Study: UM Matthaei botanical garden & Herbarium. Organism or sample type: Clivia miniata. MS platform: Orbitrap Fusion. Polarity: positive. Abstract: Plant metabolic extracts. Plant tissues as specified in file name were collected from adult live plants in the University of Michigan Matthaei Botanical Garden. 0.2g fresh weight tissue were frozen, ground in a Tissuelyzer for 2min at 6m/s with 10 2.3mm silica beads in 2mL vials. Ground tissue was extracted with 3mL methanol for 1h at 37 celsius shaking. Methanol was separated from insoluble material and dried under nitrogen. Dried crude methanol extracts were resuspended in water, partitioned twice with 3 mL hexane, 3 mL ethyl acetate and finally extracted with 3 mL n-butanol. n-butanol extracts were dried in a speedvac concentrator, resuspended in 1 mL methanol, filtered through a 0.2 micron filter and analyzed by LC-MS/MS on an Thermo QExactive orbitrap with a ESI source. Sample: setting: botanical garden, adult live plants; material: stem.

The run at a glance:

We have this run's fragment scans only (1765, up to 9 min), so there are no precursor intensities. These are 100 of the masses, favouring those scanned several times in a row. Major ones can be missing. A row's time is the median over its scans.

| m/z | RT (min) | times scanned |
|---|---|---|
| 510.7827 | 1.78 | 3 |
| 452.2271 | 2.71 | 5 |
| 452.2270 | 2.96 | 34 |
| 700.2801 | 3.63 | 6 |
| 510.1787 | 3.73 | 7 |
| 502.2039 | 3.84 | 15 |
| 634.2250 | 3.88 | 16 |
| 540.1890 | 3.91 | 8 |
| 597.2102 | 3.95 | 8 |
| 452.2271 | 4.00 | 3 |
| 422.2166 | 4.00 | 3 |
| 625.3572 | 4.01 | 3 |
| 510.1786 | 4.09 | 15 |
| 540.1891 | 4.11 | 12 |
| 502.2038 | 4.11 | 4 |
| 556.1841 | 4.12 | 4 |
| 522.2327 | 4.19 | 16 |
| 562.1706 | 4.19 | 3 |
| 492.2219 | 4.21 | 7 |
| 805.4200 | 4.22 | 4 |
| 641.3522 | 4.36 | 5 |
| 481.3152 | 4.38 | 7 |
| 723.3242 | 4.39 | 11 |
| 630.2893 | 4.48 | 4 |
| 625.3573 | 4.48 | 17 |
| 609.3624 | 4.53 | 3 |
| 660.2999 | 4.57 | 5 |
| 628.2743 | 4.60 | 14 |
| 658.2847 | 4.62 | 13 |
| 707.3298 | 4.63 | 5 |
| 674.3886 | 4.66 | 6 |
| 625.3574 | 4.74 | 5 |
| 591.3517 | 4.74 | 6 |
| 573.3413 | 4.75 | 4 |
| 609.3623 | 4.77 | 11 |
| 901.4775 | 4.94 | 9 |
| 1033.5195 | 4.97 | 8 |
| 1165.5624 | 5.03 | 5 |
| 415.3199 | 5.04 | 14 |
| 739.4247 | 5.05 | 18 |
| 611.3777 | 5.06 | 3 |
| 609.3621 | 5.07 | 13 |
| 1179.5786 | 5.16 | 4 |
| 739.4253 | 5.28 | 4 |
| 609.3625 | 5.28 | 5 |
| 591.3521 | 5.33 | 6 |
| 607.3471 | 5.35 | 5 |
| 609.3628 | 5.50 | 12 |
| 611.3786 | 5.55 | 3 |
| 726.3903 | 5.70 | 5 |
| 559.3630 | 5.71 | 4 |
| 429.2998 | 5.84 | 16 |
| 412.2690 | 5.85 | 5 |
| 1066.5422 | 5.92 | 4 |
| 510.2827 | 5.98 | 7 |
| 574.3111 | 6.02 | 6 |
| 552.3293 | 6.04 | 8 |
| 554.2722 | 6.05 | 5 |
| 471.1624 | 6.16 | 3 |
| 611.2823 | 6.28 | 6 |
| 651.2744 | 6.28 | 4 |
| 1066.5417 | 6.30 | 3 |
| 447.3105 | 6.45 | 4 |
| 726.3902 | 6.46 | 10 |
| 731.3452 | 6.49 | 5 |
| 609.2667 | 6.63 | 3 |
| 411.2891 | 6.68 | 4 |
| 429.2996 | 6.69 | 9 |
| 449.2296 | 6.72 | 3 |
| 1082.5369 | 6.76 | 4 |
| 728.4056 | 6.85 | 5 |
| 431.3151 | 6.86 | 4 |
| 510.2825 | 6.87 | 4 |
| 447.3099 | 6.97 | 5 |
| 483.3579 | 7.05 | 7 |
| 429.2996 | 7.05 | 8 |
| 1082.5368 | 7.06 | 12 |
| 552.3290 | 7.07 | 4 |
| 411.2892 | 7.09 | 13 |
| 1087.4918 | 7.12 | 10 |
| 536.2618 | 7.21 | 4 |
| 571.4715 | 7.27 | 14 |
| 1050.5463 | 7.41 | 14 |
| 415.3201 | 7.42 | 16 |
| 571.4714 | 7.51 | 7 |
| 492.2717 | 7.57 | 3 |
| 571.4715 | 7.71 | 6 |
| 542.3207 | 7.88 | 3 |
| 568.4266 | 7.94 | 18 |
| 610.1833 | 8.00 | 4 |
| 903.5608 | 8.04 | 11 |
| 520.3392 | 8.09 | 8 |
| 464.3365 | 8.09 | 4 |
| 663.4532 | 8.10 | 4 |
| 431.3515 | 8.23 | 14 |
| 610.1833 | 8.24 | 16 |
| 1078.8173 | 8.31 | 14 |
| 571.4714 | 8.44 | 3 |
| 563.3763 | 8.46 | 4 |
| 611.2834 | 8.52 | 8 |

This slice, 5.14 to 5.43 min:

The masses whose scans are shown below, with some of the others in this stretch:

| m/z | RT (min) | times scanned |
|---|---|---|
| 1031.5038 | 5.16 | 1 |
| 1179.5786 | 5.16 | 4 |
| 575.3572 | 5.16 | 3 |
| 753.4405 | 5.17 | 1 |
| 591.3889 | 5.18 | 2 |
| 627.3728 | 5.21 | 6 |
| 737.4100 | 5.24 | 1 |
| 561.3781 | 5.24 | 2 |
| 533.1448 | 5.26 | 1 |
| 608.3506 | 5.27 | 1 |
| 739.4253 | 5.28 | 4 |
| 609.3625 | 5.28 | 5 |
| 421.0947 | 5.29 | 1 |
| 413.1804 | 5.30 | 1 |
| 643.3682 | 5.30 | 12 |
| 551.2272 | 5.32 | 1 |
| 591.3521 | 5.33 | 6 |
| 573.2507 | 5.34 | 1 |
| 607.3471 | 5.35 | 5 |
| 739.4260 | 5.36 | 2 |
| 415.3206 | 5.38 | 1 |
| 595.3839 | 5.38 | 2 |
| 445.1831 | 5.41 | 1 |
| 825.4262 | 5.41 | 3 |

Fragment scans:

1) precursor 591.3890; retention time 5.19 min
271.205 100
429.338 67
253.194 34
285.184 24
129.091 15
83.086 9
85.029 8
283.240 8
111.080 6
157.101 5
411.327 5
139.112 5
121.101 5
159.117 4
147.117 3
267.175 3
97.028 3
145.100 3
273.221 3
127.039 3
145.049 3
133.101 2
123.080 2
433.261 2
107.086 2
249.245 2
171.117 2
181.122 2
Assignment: The ion is C34H55O8+.
Peak formulas, by exact mass:
  429.338 = C28H45O3+ (loss of C6H10O5)
  411.327 = C28H43O2+ (loss of C6H12O6)
  285.184 = C19H25O2+
  271.205 = C19H27O+
  253.194 = C19H25+
  159.117 = C12H15+
  157.101 = C12H13+
  139.112 = C9H15O+
  129.091 = C7H13O2+
  121.101 = C9H13+
  111.080 = C7H11O+
  85.029 = C4H5O2+
  83.086 = C6H11+

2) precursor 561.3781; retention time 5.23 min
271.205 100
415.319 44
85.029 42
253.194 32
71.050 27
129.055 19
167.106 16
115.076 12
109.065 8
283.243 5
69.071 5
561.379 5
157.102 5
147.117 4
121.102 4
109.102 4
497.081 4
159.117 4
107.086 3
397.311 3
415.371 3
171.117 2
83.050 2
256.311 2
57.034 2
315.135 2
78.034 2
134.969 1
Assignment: Likely formula C33H52O7 ([M+H]+, ion C33H53O7+).
Peak formulas, by exact mass:
  561.379 = precursor
  415.319 = C27H43O3+ (loss of C6H10O4)
  283.243 = C21H31+
  271.205 = C19H27O+
  253.194 = C19H25+
  167.106 = C10H15O2+
  157.102 = C12H13+
  147.117 = C11H15+
  129.055 = C6H9O3+
  121.102 = C9H13+
  115.076 = C6H11O2+
  109.102 = C8H13+
  109.065 = C7H9O+
  85.029 = C4H5O2+
  71.050 = C4H7O+
  69.071 = C5H9+

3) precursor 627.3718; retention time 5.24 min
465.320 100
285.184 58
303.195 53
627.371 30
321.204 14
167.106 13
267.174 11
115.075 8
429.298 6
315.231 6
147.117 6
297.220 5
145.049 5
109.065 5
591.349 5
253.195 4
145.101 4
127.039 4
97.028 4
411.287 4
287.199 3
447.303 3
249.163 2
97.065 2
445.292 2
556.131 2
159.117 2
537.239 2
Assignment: The ion is C33H55O11+. Class: Steroids and steroid derivatives.
Peak formulas, by exact mass:
  627.371 = precursor
  465.320 = C27H45O6+ (loss of C6H10O5)
  315.231 = C21H31O2+
  303.195 = C19H27O3+
  285.184 = C19H25O2+
  267.174 = C19H23O+
  253.195 = C19H25+
  167.106 = C10H15O2+
  147.117 = C11H15+
  145.101 = C11H13+
  145.049 = C6H9O4+
  115.075 = C6H11O2+
  109.065 = C7H9O+

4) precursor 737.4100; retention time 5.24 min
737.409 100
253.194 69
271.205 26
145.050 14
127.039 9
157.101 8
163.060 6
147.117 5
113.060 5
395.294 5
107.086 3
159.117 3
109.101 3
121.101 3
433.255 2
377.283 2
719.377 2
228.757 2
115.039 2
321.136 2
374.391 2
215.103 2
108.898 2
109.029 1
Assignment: Likely formula C39H60O13 ([M+H]+, ion C39H61O13+).
Peak formulas, by exact mass:
  737.409 = precursor
  395.294 = C27H39O2+
  271.205 = C19H27O+
  253.194 = C19H25+
  163.060 = C6H11O5+
  159.117 = C12H15+
  157.101 = C12H13+
  147.117 = C11H15+
  145.050 = C6H9O4+
  127.039 = C6H7O3+
  113.060 = C6H9O2+
  109.101 = C8H13+
  107.086 = C8H11+

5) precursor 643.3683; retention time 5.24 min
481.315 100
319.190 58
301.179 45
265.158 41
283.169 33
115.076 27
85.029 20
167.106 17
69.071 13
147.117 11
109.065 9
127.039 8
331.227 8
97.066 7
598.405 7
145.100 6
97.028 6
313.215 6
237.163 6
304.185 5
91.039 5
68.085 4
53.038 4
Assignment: Likely formula C33H54O12 ([M+H]+, ion C33H55O12+). Class: Steroids and steroid derivatives.
Peak formulas, by exact mass:
  481.315 = C27H45O7+ (loss of C6H10O5)
  331.227 = C21H31O3+
  319.190 = C19H27O4+
  313.215 = C21H29O2+
  301.179 = C19H25O3+
  283.169 = C19H23O2+
  265.158 = C19H21O+
  237.163 = C18H21+
  167.106 = C10H15O2+
  147.117 = C11H15+
  145.100 = C11H13+
  127.039 = C6H7O3+
  115.076 = C6H11O2+
  109.065 = C7H9O+
  97.066 = C6H9O+
  97.028 = C5H5O2+
  91.039 = C3H7O3+
  85.029 = C4H5O2+
  69.071 = C5H9+

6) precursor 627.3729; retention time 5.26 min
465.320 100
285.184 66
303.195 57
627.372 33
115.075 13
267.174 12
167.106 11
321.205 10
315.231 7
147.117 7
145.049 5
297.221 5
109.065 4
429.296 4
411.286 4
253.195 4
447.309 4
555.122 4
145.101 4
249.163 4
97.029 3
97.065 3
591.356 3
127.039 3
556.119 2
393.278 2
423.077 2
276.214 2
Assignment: Likely formula C33H54O11 ([M+H]+, ion C33H55O11+). Class: Steroids and steroid derivatives.
Peak formulas, by exact mass:
  627.372 = precursor
  465.320 = C27H45O6+ (loss of C6H10O5)
  321.205 = C19H29O4+
  315.231 = C21H31O2+
  303.195 = C19H27O3+
  297.221 = C21H29O+
  285.184 = C19H25O2+
  267.174 = C19H23O+
  253.195 = C19H25+
  167.106 = C10H15O2+
  147.117 = C11H15+
  145.049 = C6H9O4+
  115.075 = C6H11O2+
  109.065 = C7H9O+

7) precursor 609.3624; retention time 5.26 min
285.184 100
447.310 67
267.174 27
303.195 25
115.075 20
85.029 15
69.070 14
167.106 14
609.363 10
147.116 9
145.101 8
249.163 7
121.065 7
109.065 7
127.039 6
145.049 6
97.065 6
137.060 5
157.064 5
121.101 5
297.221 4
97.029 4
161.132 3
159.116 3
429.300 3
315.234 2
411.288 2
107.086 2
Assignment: Likely formula C33H52O10 ([M+H]+, ion C33H53O10+).
Peak formulas, by exact mass:
  609.363 = precursor
  447.310 = C27H43O5+ (loss of C6H10O5)
  303.195 = C19H27O3+
  297.221 = C21H29O+
  285.184 = C19H25O2+
  267.174 = C19H23O+
  249.163 = C19H21+
  167.106 = C10H15O2+
  157.064 = C11H9O+
  147.116 = C11H15+
  145.101 = C11H13+
  145.049 = C6H9O4+
  137.060 = C8H9O2+
  127.039 = C6H7O3+
  121.101 = C9H13+
  121.065 = C8H9O+
  115.075 = C6H11O2+
  109.065 = C7H9O+
  97.065 = C6H9O+
  85.029 = C4H5O2+
  69.070 = C5H9+

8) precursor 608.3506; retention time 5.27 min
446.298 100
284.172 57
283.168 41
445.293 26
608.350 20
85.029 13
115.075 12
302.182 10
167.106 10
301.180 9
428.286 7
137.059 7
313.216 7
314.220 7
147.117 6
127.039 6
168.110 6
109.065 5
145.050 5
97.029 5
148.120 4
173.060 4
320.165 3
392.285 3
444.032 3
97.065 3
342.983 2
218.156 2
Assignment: The ion is C33H51O10+. The selected precursor is its M+1 isotope peak.

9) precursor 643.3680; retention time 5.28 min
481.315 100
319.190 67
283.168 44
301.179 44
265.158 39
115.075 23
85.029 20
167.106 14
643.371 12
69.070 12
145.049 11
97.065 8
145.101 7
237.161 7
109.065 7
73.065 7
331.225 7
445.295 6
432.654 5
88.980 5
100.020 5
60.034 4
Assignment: Likely formula C33H54O12 ([M+H]+, ion C33H55O12+).
Peak formulas, by exact mass:
  643.371 = precursor
  481.315 = C27H45O7+ (loss of C6H10O5)
  445.295 = C27H41O5+ (loss of C6H14O7)
  319.190 = C19H27O4+
  301.179 = C19H25O3+
  265.158 = C19H21O+
  167.106 = C10H15O2+
  145.101 = C11H13+
  145.049 = C6H9O4+
  115.075 = C6H11O2+
  109.065 = C7H9O+
  97.065 = C6H9O+
  85.029 = C4H5O2+
  73.065 = C4H9O+
  69.070 = C5H9+

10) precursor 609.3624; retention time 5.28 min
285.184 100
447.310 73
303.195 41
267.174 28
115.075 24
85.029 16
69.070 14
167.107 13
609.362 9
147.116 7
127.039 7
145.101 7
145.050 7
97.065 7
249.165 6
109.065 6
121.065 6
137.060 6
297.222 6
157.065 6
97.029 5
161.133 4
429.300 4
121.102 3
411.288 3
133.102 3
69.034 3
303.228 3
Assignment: Likely formula C33H52O10 ([M+H]+, ion C33H53O10+).
Peak formulas, by exact mass:
  609.362 = precursor
  447.310 = C27H43O5+ (loss of C6H10O5)
  303.195 = C19H27O3+
  297.222 = C21H29O+
  285.184 = C19H25O2+
  267.174 = C19H23O+
  249.165 = C19H21+
  167.107 = C10H15O2+
  161.133 = C12H17+
  157.065 = C11H9O+
  147.116 = C11H15+
  145.101 = C11H13+
  145.050 = C6H9O4+
  137.060 = C8H9O2+
  127.039 = C6H7O3+
  121.065 = C8H9O+
  115.075 = C6H11O2+
  109.065 = C7H9O+
  97.065 = C6H9O+
  97.029 = C5H5O2+
  85.029 = C4H5O2+
  69.070 = C5H9+

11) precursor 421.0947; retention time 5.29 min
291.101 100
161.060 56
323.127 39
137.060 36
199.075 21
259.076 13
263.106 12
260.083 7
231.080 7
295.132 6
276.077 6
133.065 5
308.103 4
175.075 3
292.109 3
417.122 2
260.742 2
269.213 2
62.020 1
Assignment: Ion formula probably C20H21O8S+.
Peak formulas, by exact mass:
  323.127 = C20H19O4+ (loss of H2O4S)
  295.132 = C19H19O3+ (loss of CH2O5S)
  291.101 = C19H15O3+
  263.106 = C18H15O2+ (loss of C2H6O6S)
  259.076 = C18H11O2+
  231.080 = C17H11O+
  199.075 = C13H11O2+
  161.060 = C10H9O2+
  137.060 = C8H9O2+
  133.065 = C9H9O+

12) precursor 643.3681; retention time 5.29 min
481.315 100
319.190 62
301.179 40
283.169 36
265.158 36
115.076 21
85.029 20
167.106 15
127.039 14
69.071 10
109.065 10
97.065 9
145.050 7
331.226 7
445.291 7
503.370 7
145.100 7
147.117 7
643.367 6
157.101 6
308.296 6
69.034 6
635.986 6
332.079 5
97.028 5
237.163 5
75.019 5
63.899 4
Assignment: Likely formula C33H54O12 ([M+H]+, ion C33H55O12+). Class: Steroids and steroid derivatives.
Peak formulas, by exact mass:
  643.367 = precursor
  481.315 = C27H45O7+ (loss of C6H10O5)
  331.226 = C21H31O3+
  319.190 = C19H27O4+
  301.179 = C19H25O3+
  283.169 = C19H23O2+
  265.158 = C19H21O+
  167.106 = C10H15O2+
  157.101 = C12H13+
  147.117 = C11H15+
  145.100 = C11H13+
  145.050 = C6H9O4+
  127.039 = C6H7O3+
  115.076 = C6H11O2+
  109.065 = C7H9O+
  97.065 = C6H9O+
  97.028 = C5H5O2+
  85.029 = C4H5O2+
  69.071 = C5H9+
  69.034 = C4H5O+

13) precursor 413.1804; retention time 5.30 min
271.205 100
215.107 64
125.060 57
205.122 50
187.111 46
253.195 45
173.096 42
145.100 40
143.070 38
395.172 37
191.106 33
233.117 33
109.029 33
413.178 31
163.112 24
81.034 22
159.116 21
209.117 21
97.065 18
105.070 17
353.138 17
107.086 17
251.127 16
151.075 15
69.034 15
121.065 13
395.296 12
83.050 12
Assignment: The ion is C20H29O9+.
Peak formulas, by exact mass:
  413.178 = precursor
  395.172 = C20H27O8+ (loss of H2O)
  251.127 = C14H19O4+ (loss of C6H10O5)
  233.117 = C14H17O3+ (loss of C6H12O6)
  215.107 = C14H15O2+ (loss of C6H14O7)
  209.117 = C12H17O3+
  205.122 = C13H17O2+
  191.106 = C12H15O2+
  187.111 = C13H15O+
  173.096 = C12H13O+
  163.112 = C11H15O+
  159.116 = C12H15+
  151.075 = C9H11O2+
  145.100 = C11H13+
  143.070 = C7H11O3+
  125.060 = C7H9O2+
  121.065 = C8H9O+
  109.029 = C6H5O2+
  107.086 = C8H11+
  105.070 = C8H9+
  97.065 = C6H9O+
  83.050 = C5H7O+
  81.034 = C5H5O+
  69.034 = C4H5O+

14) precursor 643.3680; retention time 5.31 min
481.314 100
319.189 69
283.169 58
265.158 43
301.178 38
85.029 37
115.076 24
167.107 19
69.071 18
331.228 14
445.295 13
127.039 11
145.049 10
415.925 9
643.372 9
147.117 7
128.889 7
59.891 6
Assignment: Likely formula C33H54O12 ([M+H]+, ion C33H55O12+).
Peak formulas, by exact mass:
  643.372 = precursor
  481.314 = C27H45O7+ (loss of C6H10O5)
  445.295 = C27H41O5+ (loss of C6H14O7)
  331.228 = C21H31O3+
  319.189 = C19H27O4+
  283.169 = C19H23O2+
  265.158 = C19H21O+
  167.107 = C10H15O2+
  147.117 = C11H15+
  145.049 = C6H9O4+
  127.039 = C6H7O3+
  115.076 = C6H11O2+
  85.029 = C4H5O2+
  69.071 = C5H9+

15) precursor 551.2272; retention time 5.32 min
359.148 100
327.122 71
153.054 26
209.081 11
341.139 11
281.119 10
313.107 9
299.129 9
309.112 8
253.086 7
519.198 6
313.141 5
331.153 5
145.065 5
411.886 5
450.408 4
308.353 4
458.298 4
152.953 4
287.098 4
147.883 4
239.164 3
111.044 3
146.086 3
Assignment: Ion formula probably C31H35O9+.
Peak formulas, by exact mass:
  359.148 = C20H23O6+ (loss of C11H12O3)
  341.139 = C20H21O5+
  331.153 = C19H23O5+
  327.122 = C19H19O5+
  313.107 = C18H17O5+
  309.112 = C19H17O4+
  299.129 = C18H19O4+
  281.119 = C18H17O3+
  253.086 = C16H13O3+
  209.081 = C11H13O4+
  153.054 = C8H9O3+
  145.065 = C10H9O+

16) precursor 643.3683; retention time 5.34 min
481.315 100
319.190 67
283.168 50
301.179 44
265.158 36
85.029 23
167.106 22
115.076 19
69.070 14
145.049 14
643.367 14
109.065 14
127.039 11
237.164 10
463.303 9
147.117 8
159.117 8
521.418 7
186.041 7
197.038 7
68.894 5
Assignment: Likely formula C33H54O12 ([M+H]+, ion C33H55O12+). Class: Steroids and steroid derivatives.
Peak formulas, by exact mass:
  643.367 = precursor
  481.315 = C27H45O7+ (loss of C6H10O5)
  319.190 = C19H27O4+
  301.179 = C19H25O3+
  265.158 = C19H21O+
  237.164 = C18H21+
  167.106 = C10H15O2+
  159.117 = C12H15+
  147.117 = C11H15+
  145.049 = C6H9O4+
  127.039 = C6H7O3+
  115.076 = C6H11O2+
  109.065 = C7H9O+
  85.029 = C4H5O2+
  69.070 = C5H9+

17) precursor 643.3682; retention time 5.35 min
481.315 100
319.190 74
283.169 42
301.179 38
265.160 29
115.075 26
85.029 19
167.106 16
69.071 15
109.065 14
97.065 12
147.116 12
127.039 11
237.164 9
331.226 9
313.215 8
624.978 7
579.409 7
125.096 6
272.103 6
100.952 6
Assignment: Likely formula C33H54O12 ([M+H]+, ion C33H55O12+). Class: Steroids and steroid derivatives.
Peak formulas, by exact mass:
  481.315 = C27H45O7+ (loss of C6H10O5)
  331.226 = C21H31O3+
  319.190 = C19H27O4+
  313.215 = C21H29O2+
  301.179 = C19H25O3+
  283.169 = C19H23O2+
  265.160 = C19H21O+
  237.164 = C18H21+
  167.106 = C10H15O2+
  147.116 = C11H15+
  127.039 = C6H7O3+
  125.096 = C8H13O+
  115.075 = C6H11O2+
  109.065 = C7H9O+
  97.065 = C6H9O+
  85.029 = C4H5O2+
  69.071 = C5H9+

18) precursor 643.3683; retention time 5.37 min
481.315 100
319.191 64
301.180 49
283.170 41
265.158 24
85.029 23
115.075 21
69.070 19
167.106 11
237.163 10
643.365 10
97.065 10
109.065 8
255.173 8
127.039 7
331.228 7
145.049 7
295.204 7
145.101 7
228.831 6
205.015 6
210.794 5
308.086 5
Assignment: Likely formula C33H54O12 ([M+H]+, ion C33H55O12+).
Peak formulas, by exact mass:
  643.365 = precursor
  481.315 = C27H45O7+ (loss of C6H10O5)
  331.228 = C21H31O3+
  319.191 = C19H27O4+
  301.180 = C19H25O3+
  283.170 = C19H23O2+
  265.158 = C19H21O+
  237.163 = C18H21+
  167.106 = C10H15O2+
  145.101 = C11H13+
  145.049 = C6H9O4+
  127.039 = C6H7O3+
  115.075 = C6H11O2+
  109.065 = C7H9O+
  97.065 = C6H9O+
  85.029 = C4H5O2+
  69.070 = C5H9+

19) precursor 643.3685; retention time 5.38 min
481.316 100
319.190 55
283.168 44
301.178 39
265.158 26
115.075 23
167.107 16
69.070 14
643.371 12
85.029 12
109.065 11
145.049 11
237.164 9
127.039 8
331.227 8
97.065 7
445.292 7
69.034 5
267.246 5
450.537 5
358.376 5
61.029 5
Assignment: Likely formula C33H54O12 ([M+H]+, ion C33H55O12+).
Peak formulas, by exact mass:
  643.371 = precursor
  481.316 = C27H45O7+ (loss of C6H10O5)
  331.227 = C21H31O3+
  319.190 = C19H27O4+
  283.168 = C19H23O2+
  265.158 = C19H21O+
  237.164 = C18H21+
  167.107 = C10H15O2+
  145.049 = C6H9O4+
  127.039 = C6H7O3+
  115.075 = C6H11O2+
  109.065 = C7H9O+
  97.065 = C6H9O+
  85.029 = C4H5O2+
  69.070 = C5H9+
  69.034 = C4H5O+
  61.029 = C2H5O2+

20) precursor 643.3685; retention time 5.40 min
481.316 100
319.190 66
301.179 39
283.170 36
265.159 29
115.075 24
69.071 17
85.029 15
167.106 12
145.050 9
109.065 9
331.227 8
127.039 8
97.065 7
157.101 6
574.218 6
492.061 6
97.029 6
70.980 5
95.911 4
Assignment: Likely formula C33H54O12 ([M+H]+, ion C33H55O12+). Class: Steroids and steroid derivatives.
Peak formulas, by exact mass:
  481.316 = C27H45O7+ (loss of C6H10O5)
  331.227 = C21H31O3+
  319.190 = C19H27O4+
  301.179 = C19H25O3+
  283.170 = C19H23O2+
  265.159 = C19H21O+
  167.106 = C10H15O2+
  157.101 = C12H13+
  145.050 = C6H9O4+
  127.039 = C6H7O3+
  115.075 = C6H11O2+
  109.065 = C7H9O+
  97.065 = C6H9O+
  97.029 = C5H5O2+
  85.029 = C4H5O2+
  69.071 = C5H9+

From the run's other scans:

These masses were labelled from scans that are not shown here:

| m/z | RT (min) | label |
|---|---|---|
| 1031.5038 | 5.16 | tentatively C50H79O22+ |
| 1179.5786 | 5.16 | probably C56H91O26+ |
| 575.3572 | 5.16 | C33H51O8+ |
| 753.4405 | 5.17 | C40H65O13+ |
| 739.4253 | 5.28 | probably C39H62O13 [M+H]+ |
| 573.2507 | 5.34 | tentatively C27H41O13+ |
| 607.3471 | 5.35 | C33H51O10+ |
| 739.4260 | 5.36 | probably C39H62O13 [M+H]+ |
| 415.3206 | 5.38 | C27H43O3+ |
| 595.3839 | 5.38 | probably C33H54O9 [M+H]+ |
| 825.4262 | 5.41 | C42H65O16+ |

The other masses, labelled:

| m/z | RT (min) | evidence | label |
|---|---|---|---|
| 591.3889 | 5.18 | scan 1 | C34H55O8+ |
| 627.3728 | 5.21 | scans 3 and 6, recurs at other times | probably C33H54O11 [M+H]+ (perhaps background, or a peak's tail) |
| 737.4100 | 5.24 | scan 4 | probably C39H60O13 [M+H]+ |
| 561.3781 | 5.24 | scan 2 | probably C33H52O7 [M+H]+ |
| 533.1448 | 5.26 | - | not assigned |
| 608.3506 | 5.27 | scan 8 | perhaps an isotope peak of C33H51O10+ |
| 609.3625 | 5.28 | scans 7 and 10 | probably C33H52O10 [M+H]+ |
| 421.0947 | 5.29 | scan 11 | tentatively C20H21O8S+ |
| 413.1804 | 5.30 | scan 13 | C20H29O9+ |
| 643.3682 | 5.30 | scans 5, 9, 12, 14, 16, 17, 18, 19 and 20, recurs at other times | probably C33H54O12 [M+H]+ (perhaps background, or a peak's tail) |
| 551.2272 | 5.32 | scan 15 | tentatively C31H35O9+ |
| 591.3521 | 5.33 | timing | probably [M+H-H2O]+ of the molecule that gives 609.3625 (C33H52O10) |
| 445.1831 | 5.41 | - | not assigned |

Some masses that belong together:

- At 5.28 min, 2 masses probably come from one molecule, C33H52O10: 609.3625 [M+H]+ and 591.3521 [M+H-H2O]+.